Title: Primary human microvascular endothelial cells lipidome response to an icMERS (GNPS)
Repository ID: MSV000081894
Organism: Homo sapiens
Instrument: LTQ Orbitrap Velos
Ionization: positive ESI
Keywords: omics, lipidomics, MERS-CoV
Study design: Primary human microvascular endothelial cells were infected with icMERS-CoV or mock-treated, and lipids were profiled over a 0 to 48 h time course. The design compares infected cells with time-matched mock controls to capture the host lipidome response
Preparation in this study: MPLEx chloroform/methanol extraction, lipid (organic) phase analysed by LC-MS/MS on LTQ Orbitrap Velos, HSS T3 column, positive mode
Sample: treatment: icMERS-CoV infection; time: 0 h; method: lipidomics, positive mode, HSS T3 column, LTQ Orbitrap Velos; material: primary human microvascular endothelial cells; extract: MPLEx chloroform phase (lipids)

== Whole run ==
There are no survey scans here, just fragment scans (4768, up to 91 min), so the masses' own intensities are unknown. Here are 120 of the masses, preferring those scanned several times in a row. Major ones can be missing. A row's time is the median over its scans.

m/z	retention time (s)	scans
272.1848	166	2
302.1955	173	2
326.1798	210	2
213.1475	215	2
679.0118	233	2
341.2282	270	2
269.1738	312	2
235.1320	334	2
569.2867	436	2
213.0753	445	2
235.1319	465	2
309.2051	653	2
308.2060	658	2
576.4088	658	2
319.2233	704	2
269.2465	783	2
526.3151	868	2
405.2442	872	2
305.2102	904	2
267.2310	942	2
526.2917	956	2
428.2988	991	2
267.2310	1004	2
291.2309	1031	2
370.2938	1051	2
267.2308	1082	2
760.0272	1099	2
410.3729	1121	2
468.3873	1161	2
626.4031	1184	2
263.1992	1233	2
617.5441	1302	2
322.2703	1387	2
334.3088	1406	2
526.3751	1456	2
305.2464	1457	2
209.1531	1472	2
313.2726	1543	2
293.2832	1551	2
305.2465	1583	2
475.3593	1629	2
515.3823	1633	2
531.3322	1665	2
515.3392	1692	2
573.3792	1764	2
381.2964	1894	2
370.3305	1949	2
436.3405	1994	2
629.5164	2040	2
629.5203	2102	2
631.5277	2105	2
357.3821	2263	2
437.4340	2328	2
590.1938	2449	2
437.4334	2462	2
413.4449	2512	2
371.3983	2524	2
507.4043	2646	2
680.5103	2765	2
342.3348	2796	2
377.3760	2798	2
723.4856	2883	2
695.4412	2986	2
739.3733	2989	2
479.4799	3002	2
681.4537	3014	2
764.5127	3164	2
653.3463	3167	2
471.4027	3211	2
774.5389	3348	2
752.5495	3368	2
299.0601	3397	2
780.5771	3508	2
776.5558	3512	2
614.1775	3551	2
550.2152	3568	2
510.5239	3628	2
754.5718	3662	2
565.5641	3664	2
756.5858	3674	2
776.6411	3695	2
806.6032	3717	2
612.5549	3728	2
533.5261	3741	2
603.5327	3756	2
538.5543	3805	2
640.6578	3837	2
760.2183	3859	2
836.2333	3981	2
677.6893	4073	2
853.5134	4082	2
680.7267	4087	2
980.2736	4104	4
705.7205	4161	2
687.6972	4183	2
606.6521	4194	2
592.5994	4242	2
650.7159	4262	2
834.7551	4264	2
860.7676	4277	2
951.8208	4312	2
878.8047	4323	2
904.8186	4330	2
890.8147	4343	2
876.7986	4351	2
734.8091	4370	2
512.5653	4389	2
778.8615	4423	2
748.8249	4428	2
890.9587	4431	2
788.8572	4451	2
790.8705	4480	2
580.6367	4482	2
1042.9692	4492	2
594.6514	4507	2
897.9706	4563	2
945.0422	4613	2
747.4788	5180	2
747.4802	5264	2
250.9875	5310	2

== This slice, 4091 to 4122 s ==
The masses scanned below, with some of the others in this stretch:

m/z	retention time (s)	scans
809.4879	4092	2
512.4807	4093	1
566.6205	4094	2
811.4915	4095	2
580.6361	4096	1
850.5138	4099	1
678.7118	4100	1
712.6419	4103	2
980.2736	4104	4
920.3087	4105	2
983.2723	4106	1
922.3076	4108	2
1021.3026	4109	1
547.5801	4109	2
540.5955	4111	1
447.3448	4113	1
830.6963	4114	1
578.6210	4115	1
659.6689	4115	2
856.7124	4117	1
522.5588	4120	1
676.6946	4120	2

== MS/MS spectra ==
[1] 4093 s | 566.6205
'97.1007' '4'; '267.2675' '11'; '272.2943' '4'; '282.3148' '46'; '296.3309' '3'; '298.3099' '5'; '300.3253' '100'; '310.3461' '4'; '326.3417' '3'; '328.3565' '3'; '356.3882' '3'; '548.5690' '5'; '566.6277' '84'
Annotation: Ranked ion formulas (unconfirmed): C38H80NO+, score 0.79. The first would be C38H79NO as [M+H]+. If C38H80NO+: fragments: 300.3253 C19H42NO+, 298.3099 C19H40NO+, 282.3148 C19H40N+, 272.2943 C17H38NO+, 267.2675 C18H35O+.

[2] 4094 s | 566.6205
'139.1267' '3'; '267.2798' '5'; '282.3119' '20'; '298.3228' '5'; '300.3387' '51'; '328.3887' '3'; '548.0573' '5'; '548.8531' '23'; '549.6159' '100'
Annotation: Tentative composition C38H80NO+. A better scan would help confirm this.

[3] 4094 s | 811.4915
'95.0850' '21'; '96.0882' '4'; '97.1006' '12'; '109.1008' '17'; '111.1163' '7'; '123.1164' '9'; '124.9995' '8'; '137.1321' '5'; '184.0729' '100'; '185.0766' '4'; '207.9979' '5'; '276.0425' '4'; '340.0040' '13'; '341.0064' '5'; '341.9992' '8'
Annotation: Low-mass fragments fit 123.1164 C9H15+, 111.1163 C8H15+, 109.1008 C8H13+, 97.1006 C7H13+, 95.0850 C7H11+.

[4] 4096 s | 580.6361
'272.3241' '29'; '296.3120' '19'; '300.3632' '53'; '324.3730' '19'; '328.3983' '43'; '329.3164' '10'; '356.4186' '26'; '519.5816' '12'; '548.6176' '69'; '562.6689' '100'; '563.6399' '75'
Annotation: The ion is C39H82NO+. A better scan would help confirm this.

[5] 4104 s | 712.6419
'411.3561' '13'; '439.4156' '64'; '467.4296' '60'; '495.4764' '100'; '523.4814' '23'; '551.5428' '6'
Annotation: The ion is C43H86NO6+. A better scan would help confirm this.

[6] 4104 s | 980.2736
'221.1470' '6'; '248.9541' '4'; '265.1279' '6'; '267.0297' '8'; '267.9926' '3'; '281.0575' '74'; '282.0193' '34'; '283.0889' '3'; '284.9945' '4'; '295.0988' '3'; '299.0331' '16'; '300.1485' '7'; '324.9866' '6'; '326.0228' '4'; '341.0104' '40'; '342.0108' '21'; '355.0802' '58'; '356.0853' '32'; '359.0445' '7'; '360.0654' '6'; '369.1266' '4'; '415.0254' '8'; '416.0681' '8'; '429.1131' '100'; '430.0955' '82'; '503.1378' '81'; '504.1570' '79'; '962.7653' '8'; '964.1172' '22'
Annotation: Likely siloxane background ion. A better scan would help confirm this.

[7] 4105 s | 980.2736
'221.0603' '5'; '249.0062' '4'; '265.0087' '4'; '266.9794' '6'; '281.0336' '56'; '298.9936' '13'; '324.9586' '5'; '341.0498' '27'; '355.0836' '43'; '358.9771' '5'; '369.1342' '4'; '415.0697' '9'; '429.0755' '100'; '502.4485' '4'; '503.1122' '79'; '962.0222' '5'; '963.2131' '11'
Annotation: Likely siloxane background ion. A better scan would help confirm this.

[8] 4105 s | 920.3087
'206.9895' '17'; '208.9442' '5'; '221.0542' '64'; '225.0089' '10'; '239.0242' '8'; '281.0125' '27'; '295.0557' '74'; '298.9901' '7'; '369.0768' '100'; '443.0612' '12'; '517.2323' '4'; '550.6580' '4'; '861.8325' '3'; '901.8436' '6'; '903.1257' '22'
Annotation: Likely siloxane background ion. A better scan would help confirm this.

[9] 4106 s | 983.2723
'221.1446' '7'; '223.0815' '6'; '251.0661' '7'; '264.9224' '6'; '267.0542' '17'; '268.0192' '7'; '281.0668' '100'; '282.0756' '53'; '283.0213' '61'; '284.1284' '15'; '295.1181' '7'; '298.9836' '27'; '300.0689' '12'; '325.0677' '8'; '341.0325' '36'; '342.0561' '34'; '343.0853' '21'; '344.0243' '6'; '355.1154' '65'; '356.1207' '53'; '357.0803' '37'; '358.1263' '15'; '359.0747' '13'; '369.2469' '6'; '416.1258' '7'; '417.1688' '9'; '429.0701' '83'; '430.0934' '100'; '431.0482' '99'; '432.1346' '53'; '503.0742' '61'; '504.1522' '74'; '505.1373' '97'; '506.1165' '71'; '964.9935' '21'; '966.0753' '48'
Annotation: Likely siloxane background ion. A better scan would help confirm this.

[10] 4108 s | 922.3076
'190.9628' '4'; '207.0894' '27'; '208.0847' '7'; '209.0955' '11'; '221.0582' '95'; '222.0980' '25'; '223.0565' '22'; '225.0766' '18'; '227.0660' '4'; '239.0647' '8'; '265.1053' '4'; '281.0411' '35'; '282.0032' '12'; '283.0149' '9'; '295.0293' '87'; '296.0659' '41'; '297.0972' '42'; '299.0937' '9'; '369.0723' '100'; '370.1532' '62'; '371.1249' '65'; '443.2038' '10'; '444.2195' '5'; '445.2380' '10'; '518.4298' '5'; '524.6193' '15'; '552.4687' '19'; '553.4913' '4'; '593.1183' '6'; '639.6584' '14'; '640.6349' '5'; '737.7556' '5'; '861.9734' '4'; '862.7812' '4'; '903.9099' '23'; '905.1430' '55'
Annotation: Likely siloxane background ion. A better scan would help confirm this.

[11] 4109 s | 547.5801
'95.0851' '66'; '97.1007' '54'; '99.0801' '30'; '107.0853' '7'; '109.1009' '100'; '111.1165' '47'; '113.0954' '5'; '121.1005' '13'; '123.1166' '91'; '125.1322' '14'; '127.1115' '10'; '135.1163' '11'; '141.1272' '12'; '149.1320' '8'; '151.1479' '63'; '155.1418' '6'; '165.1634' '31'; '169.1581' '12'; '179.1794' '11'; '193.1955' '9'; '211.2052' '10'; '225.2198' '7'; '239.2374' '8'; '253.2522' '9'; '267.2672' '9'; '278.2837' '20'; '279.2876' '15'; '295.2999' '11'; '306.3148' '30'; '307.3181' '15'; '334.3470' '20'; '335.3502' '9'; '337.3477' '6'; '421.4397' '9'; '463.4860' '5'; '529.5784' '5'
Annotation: Tentative composition C38H75O+.
Peaks: 95.0851 C7H11+; 97.1007 C7H13+; 99.0801 C6H11O+; 107.0853 C8H11+; 109.1009 C8H13+; 111.1165 C8H15+; 113.0954 C7H13O+; 121.1005 C9H13+; 123.1166 C9H15+; 125.1322 C9H17+; 127.1115 C8H15O+; 135.1163 C10H15+; 141.1272 C9H17O+; 149.1320 C11H17+; 151.1479 C11H19+; 155.1418 C10H19O+; 165.1634 C12H21+; 169.1581 C11H21O+; 179.1794 C13H23+; 193.1955 C14H25+; 211.2052 C14H27O+; 225.2198 C15H29O+; 253.2522 C17H33O+; 267.2672 C18H35O+; 295.2999 C20H39O+; 421.4397 C29H57O+; 463.4860 C32H63O+ loss of C6H12

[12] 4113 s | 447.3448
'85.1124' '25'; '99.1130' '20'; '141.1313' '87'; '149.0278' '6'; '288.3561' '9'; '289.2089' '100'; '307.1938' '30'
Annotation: Tentative composition C28H47O4+. Much of the strong signal is not assigned to this ion.

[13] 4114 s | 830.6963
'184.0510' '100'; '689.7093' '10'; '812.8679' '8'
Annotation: Tentative composition C48H97NO7P+. A better scan would help confirm this.

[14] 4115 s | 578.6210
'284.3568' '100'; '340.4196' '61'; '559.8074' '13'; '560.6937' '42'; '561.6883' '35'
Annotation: Tentative composition C39H80NO+. A better scan would help confirm this.

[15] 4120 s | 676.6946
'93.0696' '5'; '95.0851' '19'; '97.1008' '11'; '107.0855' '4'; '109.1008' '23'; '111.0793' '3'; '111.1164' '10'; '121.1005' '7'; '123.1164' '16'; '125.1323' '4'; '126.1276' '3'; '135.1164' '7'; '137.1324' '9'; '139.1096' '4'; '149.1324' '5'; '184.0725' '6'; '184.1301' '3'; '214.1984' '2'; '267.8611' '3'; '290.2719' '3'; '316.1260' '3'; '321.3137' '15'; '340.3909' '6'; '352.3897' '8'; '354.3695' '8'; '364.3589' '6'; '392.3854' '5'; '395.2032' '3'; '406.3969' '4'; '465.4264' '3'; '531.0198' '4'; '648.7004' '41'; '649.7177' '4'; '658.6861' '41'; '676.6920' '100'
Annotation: Tentative composition C45H90NO2+.
Peaks: 93.0696 C7H9+; 95.0851 C7H11+; 97.1008 C7H13+; 107.0855 C8H11+; 109.1008 C8H13+; 111.0793 C7H11O+; 111.1164 C8H15+; 121.1005 C9H13+; 123.1164 C9H15+; 125.1323 C9H17+; 126.1276 C8H16N+; 135.1164 C10H15+; 137.1324 C10H17+; 149.1324 C11H17+; 321.3137 C22H41O+; 648.7004 C44H90NO+ loss of CO; 658.6861 C45H88NO+ loss of H2O; 676.6920 C45H90NO2+ precursor

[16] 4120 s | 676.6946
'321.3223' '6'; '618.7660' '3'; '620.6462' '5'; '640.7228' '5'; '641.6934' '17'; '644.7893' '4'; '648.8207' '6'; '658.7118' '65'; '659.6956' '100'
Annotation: Likely inorganic or metal-containing ion.

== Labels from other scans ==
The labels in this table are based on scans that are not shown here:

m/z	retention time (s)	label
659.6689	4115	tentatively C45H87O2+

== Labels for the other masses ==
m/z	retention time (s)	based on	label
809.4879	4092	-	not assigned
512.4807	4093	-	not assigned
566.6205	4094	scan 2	tentatively C38H80NO+
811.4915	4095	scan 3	not assigned
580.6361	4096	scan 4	probably C39H82NO+
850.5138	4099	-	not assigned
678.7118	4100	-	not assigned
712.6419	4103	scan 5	probably C43H86NO6+
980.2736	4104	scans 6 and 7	probably a siloxane background ion
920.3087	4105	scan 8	probably a siloxane background ion
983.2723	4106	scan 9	probably a siloxane background ion
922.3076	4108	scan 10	probably a siloxane background ion
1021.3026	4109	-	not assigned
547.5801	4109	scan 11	tentatively C38H75O+
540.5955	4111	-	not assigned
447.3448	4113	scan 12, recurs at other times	tentatively C28H47O4+ (the spectrum may be mixed) (perhaps background, or a peak's tail)
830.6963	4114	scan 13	tentatively C48H97NO7P+
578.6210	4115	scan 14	tentatively C39H80NO+
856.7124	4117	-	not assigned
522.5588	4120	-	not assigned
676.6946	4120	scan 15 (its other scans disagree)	tentatively C45H90NO2+